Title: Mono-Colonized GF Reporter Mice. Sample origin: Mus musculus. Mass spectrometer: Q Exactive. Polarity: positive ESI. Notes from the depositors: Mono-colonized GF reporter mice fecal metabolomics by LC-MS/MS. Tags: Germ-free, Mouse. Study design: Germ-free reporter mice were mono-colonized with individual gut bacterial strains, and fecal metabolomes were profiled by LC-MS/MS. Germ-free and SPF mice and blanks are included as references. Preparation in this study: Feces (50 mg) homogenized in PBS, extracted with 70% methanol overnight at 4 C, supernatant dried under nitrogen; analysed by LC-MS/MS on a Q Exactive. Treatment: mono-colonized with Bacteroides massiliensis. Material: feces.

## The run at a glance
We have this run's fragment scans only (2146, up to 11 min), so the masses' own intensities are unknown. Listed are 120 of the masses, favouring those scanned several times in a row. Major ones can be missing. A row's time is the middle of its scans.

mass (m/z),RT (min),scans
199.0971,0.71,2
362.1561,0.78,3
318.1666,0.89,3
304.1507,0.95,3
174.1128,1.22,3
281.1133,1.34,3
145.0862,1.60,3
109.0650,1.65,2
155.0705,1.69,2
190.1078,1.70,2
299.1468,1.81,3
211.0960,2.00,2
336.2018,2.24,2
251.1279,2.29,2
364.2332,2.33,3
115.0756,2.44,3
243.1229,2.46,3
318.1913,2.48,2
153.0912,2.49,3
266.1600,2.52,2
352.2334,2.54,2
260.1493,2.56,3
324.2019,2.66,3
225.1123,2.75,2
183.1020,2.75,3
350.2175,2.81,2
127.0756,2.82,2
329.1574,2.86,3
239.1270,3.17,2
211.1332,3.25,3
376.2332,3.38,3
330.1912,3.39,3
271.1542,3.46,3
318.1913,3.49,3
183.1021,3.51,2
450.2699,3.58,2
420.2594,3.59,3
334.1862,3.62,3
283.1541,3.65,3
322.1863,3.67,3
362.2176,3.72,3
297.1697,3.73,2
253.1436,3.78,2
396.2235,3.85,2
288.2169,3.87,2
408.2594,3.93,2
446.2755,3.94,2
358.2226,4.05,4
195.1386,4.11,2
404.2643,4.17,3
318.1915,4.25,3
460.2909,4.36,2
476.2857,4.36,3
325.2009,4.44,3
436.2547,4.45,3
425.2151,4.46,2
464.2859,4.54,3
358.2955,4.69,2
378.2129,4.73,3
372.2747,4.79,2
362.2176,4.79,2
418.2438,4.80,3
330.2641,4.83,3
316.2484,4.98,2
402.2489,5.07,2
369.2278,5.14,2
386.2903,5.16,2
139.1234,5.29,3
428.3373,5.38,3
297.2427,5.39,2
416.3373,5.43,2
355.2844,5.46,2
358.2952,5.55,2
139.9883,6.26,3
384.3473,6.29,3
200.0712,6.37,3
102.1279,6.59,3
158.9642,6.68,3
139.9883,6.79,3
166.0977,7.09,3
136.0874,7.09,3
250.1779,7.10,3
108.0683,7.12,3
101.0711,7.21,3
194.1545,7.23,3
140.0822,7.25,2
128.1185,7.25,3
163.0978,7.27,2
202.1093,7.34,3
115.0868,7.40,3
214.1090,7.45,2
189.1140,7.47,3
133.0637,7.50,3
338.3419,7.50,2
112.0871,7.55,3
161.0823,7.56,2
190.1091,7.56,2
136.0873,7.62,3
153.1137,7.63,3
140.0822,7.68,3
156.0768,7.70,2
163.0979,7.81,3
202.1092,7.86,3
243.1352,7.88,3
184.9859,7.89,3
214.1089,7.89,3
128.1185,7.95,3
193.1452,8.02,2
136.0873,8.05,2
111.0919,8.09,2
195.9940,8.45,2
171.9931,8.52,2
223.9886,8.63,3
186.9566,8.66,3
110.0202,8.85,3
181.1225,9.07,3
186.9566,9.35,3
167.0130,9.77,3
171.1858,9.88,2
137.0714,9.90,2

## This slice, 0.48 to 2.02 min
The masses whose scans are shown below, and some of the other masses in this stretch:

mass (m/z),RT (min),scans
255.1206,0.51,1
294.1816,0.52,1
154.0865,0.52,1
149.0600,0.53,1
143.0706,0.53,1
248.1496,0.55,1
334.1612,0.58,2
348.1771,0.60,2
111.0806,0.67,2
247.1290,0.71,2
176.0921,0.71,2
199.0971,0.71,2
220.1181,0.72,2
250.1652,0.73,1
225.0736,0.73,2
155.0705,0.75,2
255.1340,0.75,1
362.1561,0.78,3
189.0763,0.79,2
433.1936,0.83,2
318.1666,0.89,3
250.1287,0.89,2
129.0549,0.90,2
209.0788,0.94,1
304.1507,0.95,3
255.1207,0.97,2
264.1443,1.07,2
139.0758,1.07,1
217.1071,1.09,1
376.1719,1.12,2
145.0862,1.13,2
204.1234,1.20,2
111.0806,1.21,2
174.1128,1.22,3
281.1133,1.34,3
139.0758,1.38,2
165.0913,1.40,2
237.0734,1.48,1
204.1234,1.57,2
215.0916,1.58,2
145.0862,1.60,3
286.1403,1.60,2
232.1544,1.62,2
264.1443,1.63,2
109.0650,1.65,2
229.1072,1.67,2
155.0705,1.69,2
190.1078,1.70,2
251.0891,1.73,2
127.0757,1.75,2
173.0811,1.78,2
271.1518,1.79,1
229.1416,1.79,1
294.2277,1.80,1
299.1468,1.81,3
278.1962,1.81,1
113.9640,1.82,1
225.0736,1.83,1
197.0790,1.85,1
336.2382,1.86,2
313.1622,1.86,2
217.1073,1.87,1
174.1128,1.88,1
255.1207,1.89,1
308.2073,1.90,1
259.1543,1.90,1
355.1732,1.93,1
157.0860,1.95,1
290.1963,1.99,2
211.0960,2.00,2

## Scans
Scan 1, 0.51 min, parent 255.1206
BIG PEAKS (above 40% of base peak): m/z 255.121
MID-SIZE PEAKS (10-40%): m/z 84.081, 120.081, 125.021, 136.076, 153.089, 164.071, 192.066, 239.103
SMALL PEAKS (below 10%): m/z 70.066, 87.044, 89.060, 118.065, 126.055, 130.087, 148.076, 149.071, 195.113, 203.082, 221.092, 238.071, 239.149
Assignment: Small ions: 136.076 C8H10NO+, 130.087 C6H12NO2+, 120.081 C8H10N+, 118.065 C8H8N+, 89.060 C4H9O2+, 87.044 C4H7O2+, 84.081 C5H10N+, 70.066 C4H8N+.

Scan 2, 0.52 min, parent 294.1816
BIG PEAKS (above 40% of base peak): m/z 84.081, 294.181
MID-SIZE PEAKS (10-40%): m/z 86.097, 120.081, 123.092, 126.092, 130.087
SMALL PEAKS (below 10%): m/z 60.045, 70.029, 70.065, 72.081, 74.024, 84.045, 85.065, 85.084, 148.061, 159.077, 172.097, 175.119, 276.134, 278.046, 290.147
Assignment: Ion formula probably C15H24N3O3+. Likely class: Carboxylic acids and derivatives.
Ranked candidates for C15H23N3O3 [M+H]+: 41% phenylalanyllysine, NCCCCC(NC(=O)C(N)Cc1ccccc1)C(=O)O | 59% none of these
Fragment ions: 294.181: precursor | 172.097: C8H14NO3+ | 159.077: C6H11N2O3+ | 130.087: C6H12NO2+ | 126.092: C7H12NO+ | 120.081: C8H10N+ | 86.097: C5H12N+ | 85.065: C5H9O+ | 84.081: C5H10N+ | 84.045: C4H6NO+ | 74.024: C2H4NO2+ | 72.081: C4H10N+ | 70.065: C4H8N+ | 70.029: C3H4NO+ | 60.045: C2H6NO+

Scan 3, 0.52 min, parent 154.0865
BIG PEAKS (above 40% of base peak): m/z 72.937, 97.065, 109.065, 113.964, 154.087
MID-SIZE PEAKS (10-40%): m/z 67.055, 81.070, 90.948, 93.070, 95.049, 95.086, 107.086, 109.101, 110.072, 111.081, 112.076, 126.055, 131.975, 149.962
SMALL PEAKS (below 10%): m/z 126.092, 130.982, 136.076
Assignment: The ion is C8H12NO2+.

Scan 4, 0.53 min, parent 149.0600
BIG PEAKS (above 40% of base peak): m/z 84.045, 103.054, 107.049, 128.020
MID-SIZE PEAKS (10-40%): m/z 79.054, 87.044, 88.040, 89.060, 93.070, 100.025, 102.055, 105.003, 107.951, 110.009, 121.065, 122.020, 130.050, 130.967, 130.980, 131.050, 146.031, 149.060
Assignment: Likely formula C9H8O2 ([M+H]+, ion C9H9O2+). Some main peaks are unassigned, so the spectrum may be mixed.

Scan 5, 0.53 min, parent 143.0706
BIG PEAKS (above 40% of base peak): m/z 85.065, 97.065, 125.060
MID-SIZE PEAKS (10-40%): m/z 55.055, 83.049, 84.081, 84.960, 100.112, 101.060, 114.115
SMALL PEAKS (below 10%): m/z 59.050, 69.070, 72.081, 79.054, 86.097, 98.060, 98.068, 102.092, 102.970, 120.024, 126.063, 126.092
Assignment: Losses from the precursor: H2O to 125.060, C2H2O to 101.060, CH2O2 to 97.065, C2H4O2 to 83.049. Small ions: 125.060 C7H9O2+, 85.065 C5H9O+, 83.049 C5H7O+, 55.055 C4H7+.

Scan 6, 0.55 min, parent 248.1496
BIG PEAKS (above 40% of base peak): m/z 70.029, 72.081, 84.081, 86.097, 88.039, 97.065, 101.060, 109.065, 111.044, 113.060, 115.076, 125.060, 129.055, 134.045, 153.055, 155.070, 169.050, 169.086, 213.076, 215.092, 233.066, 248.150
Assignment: Ion formula probably C11H22NO5+. This scan alone may not settle the call.
Fragment ions: 248.150: precursor | 169.086: C9H13O3+ | 155.070: C8H11O3+ | 153.055: C8H9O3+ | 134.045: C4H8NO4+ | 129.055: C6H9O3+ | 125.060: C7H9O2+ | 115.076: C6H11O2+ | 113.060: C6H9O2+ | 111.044: C6H7O2+ | 109.065: C7H9O+ | 101.060: C5H9O2+ | 97.065: C6H9O+ | 88.039: C3H6NO2+ | 86.097: C5H12N+ | 84.081: C5H10N+ | 72.081: C4H10N+ | 70.029: C3H4NO+

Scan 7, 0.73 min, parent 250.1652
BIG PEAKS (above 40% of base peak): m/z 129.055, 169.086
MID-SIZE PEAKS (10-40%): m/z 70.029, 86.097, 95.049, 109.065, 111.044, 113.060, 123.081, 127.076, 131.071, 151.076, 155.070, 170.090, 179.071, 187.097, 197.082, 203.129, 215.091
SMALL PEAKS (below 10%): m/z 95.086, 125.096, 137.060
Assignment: The ion is C11H24NO5+.
Fragment ions: 203.129: C10H19O4+ | 187.097: C9H15O4+ | 169.086: C9H13O3+ | 155.070: C8H11O3+ | 151.076: C9H11O2+ | 137.060: C8H9O2+ | 131.071: C6H11O3+ | 129.055: C6H9O3+ | 127.076: C7H11O2+ | 125.096: C8H13O+ | 113.060: C6H9O2+ | 111.044: C6H7O2+ | 109.065: C7H9O+ | 95.086: C7H11+ | 95.049: C6H7O+

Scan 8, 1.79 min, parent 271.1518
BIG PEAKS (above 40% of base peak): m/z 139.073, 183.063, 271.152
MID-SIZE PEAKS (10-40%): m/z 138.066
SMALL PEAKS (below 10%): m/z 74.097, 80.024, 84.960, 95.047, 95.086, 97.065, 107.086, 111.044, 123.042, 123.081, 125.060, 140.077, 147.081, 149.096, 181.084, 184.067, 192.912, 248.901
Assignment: Small ions: 138.066 C6H8N3O+.

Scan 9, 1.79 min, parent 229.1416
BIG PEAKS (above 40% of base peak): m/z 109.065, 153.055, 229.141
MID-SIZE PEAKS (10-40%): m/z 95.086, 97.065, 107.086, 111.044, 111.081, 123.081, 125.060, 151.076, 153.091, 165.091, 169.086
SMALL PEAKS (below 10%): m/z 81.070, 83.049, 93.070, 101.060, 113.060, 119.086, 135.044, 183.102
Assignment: Small ions: 107.086 C8H11+, 95.086 C7H11+, 93.070 C7H9+.

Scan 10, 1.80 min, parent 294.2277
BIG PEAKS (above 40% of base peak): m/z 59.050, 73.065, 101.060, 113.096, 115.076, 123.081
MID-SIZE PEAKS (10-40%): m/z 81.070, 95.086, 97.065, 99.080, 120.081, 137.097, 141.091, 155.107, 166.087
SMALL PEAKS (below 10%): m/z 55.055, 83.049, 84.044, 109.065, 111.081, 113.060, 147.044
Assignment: Likely formula C14H28O5 ([M+NH4]+, ion C14H32NO5+).
Fragment ions: 155.107: C9H15O2+ | 141.091: C8H13O2+ | 115.076: C6H11O2+ | 113.096: C7H13O+ | 113.060: C6H9O2+ | 111.081: C7H11O+ | 109.065: C7H9O+ | 101.060: C5H9O2+ | 99.080: C6H11O+ | 97.065: C6H9O+ | 95.086: C7H11+ | 83.049: C5H7O+ | 81.070: C6H9+ | 73.065: C4H9O+ | 59.050: C3H7O+ | 55.055: C4H7+

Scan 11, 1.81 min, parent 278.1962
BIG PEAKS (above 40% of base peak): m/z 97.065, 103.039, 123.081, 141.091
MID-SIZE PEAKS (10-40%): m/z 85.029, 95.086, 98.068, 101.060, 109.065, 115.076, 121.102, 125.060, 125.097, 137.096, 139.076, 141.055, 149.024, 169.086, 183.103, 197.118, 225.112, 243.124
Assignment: Likely formula C13H24O5 ([M+NH4]+, ion C13H28NO5+).
Fragment ions: 197.118: C11H17O3+ | 183.103: C10H15O3+ | 141.091: C8H13O2+ | 141.055: C7H9O3+ | 139.076: C8H11O2+ | 125.097: C8H13O+ | 125.060: C7H9O2+ | 115.076: C6H11O2+ | 109.065: C7H9O+ | 103.039: C4H7O3+ | 101.060: C5H9O2+ | 97.065: C6H9O+ | 95.086: C7H11+ | 85.029: C4H5O2+

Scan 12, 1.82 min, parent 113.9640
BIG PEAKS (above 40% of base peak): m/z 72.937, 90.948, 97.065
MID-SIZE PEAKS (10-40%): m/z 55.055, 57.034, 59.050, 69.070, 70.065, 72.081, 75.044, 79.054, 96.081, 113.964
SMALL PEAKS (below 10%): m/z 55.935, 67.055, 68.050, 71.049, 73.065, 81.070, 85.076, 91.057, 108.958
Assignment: Probably not a sample metabolite as such: iron adduct ion, FeC2H4NO+. This scan alone may not settle the call.

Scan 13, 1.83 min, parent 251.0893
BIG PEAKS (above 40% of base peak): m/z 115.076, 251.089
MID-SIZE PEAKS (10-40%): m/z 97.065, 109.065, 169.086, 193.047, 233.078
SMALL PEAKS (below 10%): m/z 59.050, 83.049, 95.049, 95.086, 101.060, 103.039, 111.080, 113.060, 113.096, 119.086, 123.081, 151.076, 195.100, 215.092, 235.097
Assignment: Likely formula C11H16O5 ([M+Na]+, ion C11H16NaO5+).
Fragment ions: 251.089: precursor | 233.078: C11H14NaO4+ | 215.092: C10H15O5+ | 195.100: C9H16NaO3+ | 193.047: C8H10NaO4+ | 169.086: C9H13O3+ | 151.076: C9H11O2+ | 119.086: C9H11+ | 115.076: C6H11O2+ | 113.096: C7H13O+ | 113.060: C6H9O2+ | 111.080: C7H11O+ | 109.065: C7H9O+ | 103.039: C4H7O3+ | 101.060: C5H9O2+ | 97.065: C6H9O+ | 95.086: C7H11+ | 95.049: C6H7O+ | 83.049: C5H7O+ | 59.050: C3H7O+

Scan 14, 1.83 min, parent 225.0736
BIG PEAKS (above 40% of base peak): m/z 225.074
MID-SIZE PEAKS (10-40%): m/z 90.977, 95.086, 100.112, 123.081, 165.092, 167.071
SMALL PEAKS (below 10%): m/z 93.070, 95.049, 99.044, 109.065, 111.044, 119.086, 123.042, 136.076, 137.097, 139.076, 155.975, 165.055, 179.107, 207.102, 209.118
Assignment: Ion formula probably C9H14NaO5+.
Fragment ions: 225.074: precursor | 167.071: C9H11O3+ | 165.055: C9H9O3+ | 139.076: C8H11O2+ | 123.042: C5H8NaO2+ | 111.044: C6H7O2+ | 109.065: C7H9O+ | 99.044: C5H7O2+ | 95.086: C7H11+ | 95.049: C6H7O+ | 93.070: C7H9+

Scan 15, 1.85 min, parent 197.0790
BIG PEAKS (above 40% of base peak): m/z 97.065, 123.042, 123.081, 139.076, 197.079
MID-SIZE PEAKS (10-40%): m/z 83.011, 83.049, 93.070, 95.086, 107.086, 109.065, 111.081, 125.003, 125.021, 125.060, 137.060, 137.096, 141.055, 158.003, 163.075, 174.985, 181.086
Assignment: Ion formula probably C8H14NaO4+. This ion alone may not settle the call.
Fragment ions: 197.079: precursor | 141.055: C7H9O3+ | 139.076: C8H11O2+ | 137.060: C8H9O2+ | 125.060: C7H9O2+ | 125.021: C4H6NaO3+ | 123.042: C5H8NaO2+ | 111.081: C7H11O+ | 109.065: C7H9O+ | 97.065: C6H9O+ | 95.086: C7H11+ | 93.070: C7H9+ | 83.049: C5H7O+ | 83.011: C2H4NaO2+

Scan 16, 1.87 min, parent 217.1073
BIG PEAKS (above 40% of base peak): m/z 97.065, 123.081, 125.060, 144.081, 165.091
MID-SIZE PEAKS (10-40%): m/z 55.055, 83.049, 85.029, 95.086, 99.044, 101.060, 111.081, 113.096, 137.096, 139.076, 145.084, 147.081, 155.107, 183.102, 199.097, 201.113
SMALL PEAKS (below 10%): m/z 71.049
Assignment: The ion is C10H17O5+. This ion alone may not settle the call.
Fragment ions: 199.097: C10H15O4+ | 155.107: C9H15O2+ | 139.076: C8H11O2+ | 125.060: C7H9O2+ | 113.096: C7H13O+ | 111.081: C7H11O+ | 101.060: C5H9O2+ | 99.044: C5H7O2+ | 97.065: C6H9O+ | 95.086: C7H11+ | 85.029: C4H5O2+ | 83.049: C5H7O+ | 71.049: C4H7O+ | 55.055: C4H7+

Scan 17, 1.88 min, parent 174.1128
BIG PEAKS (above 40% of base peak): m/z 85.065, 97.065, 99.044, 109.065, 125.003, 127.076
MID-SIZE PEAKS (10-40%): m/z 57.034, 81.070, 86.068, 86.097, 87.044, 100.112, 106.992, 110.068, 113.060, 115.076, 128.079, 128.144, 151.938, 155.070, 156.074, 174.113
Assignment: Likely formula C8H12O3 ([M+NH4]+, ion C8H16NO3+).
Fragment ions: 174.113: precursor | 127.076: C7H11O2+ | 115.076: C6H11O2+ | 113.060: C6H9O2+ | 109.065: C7H9O+ | 99.044: C5H7O2+ | 97.065: C6H9O+ | 87.044: C4H7O2+ | 85.065: C5H9O+ | 81.070: C6H9+ | 57.034: C3H5O+

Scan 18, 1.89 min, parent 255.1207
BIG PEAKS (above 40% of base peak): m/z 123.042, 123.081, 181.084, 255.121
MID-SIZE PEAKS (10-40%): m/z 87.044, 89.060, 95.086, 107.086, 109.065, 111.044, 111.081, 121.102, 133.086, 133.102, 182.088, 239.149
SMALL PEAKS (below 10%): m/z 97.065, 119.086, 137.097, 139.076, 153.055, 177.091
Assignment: Ion formula probably C11H20NaO5+.
Fragment ions: 255.121: precursor | 181.084: C8H14NaO3+ | 177.091: C11H13O2+ | 153.055: C8H9O3+ | 139.076: C8H11O2+ | 133.102: C10H13+ | 133.086: C6H13O3+ | 123.042: C5H8NaO2+ | 119.086: C9H11+ | 111.081: C7H11O+ | 111.044: C6H7O2+ | 109.065: C7H9O+ | 107.086: C8H11+ | 97.065: C6H9O+ | 95.086: C7H11+ | 89.060: C4H9O2+ | 87.044: C4H7O2+

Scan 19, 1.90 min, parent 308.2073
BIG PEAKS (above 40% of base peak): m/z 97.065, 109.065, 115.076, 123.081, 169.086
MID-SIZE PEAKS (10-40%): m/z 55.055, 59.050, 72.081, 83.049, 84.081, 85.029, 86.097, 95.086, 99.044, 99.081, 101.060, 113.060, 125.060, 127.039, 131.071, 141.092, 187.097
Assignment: Ion formula probably C14H30NO6+.
Fragment ions: 169.086: C9H13O3+ | 141.092: C8H13O2+ | 131.071: C6H11O3+ | 127.039: C6H7O3+ | 125.060: C7H9O2+ | 115.076: C6H11O2+ | 113.060: C6H9O2+ | 109.065: C7H9O+ | 101.060: C5H9O2+ | 99.081: C6H11O+ | 99.044: C5H7O2+ | 97.065: C6H9O+ | 95.086: C7H11+ | 85.029: C4H5O2+ | 83.049: C5H7O+ | 59.050: C3H7O+ | 55.055: C4H7+

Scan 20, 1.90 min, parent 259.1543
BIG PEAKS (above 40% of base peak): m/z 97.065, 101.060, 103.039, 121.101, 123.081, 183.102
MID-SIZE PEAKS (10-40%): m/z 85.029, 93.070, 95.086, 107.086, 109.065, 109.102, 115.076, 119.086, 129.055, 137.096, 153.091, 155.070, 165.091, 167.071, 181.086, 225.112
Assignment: Small ions: 129.055 C6H9O3+, 115.076 C6H11O2+, 109.102 C8H13+, 109.065 C7H9O+, 107.086 C8H11+, 103.039 C4H7O3+, 101.060 C5H9O2+, 97.065 C6H9O+, 95.086 C7H11+, 93.070 C7H9+, 85.029 C4H5O2+.

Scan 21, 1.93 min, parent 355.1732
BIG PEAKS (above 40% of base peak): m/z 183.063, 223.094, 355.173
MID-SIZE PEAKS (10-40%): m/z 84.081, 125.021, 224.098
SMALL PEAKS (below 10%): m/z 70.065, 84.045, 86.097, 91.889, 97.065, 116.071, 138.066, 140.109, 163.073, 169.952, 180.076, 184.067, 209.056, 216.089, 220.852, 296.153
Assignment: Small ions: 116.071 C5H10NO2+, 86.097 C5H12N+, 84.081 C5H10N+, 70.065 C4H8N+.

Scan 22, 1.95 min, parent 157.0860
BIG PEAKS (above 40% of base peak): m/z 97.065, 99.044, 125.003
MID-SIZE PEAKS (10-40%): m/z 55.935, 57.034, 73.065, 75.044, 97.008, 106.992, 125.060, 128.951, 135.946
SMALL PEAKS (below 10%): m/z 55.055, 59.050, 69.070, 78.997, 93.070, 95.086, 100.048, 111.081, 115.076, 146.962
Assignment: Ion formula probably C8H13O3+.
Fragment ions: 125.060: C7H9O2+ | 115.076: C6H11O2+ | 111.081: C7H11O+ | 99.044: C5H7O2+ | 97.065: C6H9O+ | 95.086: C7H11+ | 93.070: C7H9+ | 75.044: C3H7O2+ | 73.065: C4H9O+ | 69.070: C5H9+ | 59.050: C3H7O+ | 57.034: C3H5O+ | 55.055: C4H7+

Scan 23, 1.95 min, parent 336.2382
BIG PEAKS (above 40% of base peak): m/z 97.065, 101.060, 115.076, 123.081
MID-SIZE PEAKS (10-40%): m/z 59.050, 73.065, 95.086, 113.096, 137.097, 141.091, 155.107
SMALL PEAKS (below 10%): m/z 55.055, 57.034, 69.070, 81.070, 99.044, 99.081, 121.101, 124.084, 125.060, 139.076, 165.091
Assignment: Likely formula C16H30O6 ([M+NH4]+, ion C16H34NO6+).
Fragment ions: 165.091: C10H13O2+ | 155.107: C9H15O2+ | 141.091: C8H13O2+ | 139.076: C8H11O2+ | 125.060: C7H9O2+ | 115.076: C6H11O2+ | 113.096: C7H13O+ | 101.060: C5H9O2+ | 99.081: C6H11O+ | 99.044: C5H7O2+ | 97.065: C6H9O+ | 95.086: C7H11+ | 81.070: C6H9+ | 73.065: C4H9O+ | 69.070: C5H9+ | 59.050: C3H7O+ | 57.034: C3H5O+ | 55.055: C4H7+

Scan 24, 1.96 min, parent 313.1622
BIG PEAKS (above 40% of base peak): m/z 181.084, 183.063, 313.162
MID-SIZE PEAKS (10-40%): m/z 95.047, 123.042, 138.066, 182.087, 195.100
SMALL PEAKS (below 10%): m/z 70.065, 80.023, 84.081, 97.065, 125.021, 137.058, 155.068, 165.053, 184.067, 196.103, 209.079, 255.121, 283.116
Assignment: Likely formula C14H26O6 ([M+Na]+, ion C14H26NaO6+).
Fragment ions: 313.162: precursor | 209.079: C9H14NaO4+ | 195.100: C9H16NaO3+ | 183.063: C7H12NaO4+ | 181.084: C8H14NaO3+ | 123.042: C5H8NaO2+ | 95.047: C4H8NaO+

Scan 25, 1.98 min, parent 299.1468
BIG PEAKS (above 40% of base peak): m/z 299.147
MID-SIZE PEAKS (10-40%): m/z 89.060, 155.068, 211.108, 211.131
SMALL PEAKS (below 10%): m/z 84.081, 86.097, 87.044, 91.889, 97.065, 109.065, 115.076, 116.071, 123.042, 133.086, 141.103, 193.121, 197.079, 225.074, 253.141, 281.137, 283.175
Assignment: Candidate ion formulas, none certain: C11H19N6O4+, score 0.86. If right, neutral C11H18N6O4, [M+H]+. Assuming C11H19N6O4+: assigned ions: 281.137 C11H17N6O3+, 253.141 C10H17N6O2+, 225.074 C7H9N6O3+, 211.131 C8H15N6O+, 197.079 C6H9N6O2+, 193.121 C8H13N6+, 141.103 C7H13N2O+, 133.086 C6H13O3+, 116.071 C5H10NO2+, 115.076 C6H11O2+, 109.065 C7H9O+, 97.065 C6H9O+, 89.060 C4H9O2+, 87.044 C4H7O2+, 86.097 C5H12N+, 84.081 C5H10N+. Losses from the precursor: H2O to 281.137, CH2O2 to 253.141.

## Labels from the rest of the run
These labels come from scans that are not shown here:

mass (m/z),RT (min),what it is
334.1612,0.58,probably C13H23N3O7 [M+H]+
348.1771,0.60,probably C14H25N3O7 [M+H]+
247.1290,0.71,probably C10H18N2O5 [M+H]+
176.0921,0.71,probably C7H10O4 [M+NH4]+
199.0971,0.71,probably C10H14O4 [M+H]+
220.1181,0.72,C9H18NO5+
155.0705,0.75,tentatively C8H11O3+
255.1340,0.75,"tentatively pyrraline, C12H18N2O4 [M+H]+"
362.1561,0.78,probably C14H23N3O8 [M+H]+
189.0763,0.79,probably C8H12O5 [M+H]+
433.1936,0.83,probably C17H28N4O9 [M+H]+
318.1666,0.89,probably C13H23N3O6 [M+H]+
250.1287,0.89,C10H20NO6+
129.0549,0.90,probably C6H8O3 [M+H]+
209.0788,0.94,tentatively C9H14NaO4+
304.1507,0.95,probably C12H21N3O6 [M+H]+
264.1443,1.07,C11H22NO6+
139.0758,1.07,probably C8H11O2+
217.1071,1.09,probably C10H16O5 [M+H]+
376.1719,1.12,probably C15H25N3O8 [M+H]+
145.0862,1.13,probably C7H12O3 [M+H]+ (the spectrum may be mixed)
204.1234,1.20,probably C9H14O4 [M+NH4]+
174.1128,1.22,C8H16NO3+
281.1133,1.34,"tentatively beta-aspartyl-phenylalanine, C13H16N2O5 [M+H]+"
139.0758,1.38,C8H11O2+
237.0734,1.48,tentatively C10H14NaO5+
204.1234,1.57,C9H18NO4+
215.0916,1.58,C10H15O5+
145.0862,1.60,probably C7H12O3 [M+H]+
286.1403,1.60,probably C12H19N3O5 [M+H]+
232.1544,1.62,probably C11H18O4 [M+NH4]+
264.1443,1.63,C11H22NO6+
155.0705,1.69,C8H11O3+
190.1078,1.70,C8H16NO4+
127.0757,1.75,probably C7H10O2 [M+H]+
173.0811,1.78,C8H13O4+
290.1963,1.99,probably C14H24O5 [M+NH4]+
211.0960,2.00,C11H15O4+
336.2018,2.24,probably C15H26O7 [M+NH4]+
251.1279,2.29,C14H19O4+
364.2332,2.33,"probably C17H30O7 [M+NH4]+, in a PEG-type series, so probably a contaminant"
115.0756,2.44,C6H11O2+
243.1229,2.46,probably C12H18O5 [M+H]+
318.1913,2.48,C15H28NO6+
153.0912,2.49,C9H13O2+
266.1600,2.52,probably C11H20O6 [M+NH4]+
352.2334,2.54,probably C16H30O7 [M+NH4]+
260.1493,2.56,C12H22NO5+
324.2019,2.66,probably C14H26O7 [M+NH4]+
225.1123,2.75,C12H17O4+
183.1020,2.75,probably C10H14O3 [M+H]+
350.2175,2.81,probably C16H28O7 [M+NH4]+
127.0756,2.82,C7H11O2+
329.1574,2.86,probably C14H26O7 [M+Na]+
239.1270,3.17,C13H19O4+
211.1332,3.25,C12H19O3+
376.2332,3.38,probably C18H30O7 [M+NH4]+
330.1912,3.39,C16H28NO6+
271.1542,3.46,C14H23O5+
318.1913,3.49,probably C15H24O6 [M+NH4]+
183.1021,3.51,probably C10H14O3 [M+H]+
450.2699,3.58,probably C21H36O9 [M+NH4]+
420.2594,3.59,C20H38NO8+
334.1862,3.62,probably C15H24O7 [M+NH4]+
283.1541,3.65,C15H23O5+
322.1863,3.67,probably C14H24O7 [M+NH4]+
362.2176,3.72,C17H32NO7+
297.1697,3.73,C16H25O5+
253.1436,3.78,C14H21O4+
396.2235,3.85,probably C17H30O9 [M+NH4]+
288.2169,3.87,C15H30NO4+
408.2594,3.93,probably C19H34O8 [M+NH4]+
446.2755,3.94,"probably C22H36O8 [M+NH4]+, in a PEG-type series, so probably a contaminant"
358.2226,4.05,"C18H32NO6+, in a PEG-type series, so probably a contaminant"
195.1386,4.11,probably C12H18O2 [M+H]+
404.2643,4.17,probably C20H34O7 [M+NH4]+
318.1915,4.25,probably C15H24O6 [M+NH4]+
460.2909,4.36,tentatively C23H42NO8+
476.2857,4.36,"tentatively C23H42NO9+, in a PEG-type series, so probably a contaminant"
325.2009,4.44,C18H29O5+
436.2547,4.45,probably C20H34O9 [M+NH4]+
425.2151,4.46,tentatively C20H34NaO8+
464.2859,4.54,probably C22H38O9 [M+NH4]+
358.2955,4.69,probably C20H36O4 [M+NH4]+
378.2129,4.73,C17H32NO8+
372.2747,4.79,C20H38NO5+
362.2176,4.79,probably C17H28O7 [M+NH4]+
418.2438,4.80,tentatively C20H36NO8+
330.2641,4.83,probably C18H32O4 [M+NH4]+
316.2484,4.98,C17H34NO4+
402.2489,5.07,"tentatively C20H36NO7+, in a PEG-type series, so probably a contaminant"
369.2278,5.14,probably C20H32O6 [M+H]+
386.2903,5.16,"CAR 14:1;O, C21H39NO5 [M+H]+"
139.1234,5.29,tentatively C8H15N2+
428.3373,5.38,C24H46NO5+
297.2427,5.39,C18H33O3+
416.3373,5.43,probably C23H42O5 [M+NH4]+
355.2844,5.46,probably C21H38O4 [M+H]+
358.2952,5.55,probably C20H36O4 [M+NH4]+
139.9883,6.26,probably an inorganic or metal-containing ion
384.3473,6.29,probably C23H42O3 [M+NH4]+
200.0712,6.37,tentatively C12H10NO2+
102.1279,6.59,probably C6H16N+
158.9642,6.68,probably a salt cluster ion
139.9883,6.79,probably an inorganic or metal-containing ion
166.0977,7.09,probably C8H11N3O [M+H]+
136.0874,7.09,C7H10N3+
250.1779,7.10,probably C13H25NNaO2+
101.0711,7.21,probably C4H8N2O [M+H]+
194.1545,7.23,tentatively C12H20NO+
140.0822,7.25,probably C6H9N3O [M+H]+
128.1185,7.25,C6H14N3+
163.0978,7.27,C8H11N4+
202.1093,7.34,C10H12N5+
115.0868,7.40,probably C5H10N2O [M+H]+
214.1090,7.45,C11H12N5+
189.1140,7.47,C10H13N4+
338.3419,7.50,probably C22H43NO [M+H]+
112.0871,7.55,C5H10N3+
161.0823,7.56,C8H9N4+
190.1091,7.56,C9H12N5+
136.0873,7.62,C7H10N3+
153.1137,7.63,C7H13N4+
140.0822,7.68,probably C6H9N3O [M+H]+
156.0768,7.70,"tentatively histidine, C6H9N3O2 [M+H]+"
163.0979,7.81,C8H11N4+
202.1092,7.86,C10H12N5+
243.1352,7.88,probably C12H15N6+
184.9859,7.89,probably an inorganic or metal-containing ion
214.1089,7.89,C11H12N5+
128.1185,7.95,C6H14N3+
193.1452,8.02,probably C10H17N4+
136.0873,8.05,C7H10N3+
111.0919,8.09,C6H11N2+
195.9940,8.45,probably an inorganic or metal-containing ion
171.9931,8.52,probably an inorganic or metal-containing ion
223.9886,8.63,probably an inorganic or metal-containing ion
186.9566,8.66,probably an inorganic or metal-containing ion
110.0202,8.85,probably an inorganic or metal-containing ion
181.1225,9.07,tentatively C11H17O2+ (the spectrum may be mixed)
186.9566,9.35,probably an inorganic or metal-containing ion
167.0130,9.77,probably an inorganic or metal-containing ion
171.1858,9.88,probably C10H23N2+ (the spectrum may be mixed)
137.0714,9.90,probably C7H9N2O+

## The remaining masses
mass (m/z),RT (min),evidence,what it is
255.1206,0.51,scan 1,unknown
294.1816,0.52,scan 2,tentatively C15H24N3O3+
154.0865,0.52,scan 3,probably C8H12NO2+
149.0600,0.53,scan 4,probably C9H8O2 [M+H]+ (the spectrum may be mixed)
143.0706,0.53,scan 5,unknown
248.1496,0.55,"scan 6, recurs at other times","tentatively C11H22NO5+ (perhaps background, or a peak's tail)"
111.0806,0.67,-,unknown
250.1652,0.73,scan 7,C11H24NO5+
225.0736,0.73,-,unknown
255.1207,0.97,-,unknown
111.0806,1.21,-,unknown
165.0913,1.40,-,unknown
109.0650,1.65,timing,probably [M+H-2H2O]+ of the molecule that gives 145.0862 (C7H12O3)
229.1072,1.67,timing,probably [M+H]+ of the molecule that gives 251.0891 (C11H16O5)
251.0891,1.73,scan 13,probably C11H16O5 [M+Na]+
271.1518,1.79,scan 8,unknown
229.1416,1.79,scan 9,unknown
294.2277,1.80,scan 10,probably C14H28O5 [M+NH4]+
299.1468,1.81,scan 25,unknown
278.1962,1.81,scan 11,probably C13H24O5 [M+NH4]+
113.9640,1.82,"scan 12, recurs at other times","probably an iron adduct ion (perhaps background, or a peak's tail)"
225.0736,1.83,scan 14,tentatively C9H14NaO5+
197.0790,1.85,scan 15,tentatively C8H14NaO4+
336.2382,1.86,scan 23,probably C16H30O6 [M+NH4]+
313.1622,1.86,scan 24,probably C14H26O6 [M+Na]+
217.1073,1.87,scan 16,probably C10H17O5+
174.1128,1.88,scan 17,probably C8H12O3 [M+NH4]+
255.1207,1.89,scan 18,tentatively C11H20NaO5+
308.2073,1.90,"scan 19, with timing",probably [M+NH4]+ of the molecule that gives 313.1622 (C14H26O6)
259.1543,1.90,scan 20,unknown
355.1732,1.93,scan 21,unknown
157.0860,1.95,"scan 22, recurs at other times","tentatively C8H13O3+ (perhaps background, or a peak's tail)"
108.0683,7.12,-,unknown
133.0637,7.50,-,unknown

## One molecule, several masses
- At 1.60 min, 2 masses probably come from one molecule, C7H12O3: 145.0862 [M+H]+ and 109.0650 [M+H-2H2O]+.
- At 1.73 min, 2 masses probably come from one molecule, C11H16O5: 251.0891 [M+Na]+ and 229.1072 [M+H]+.
- At 1.86 min, 2 masses probably come from one molecule, C14H26O6: 313.1622 [M+Na]+ and 308.2073 [M+NH4]+.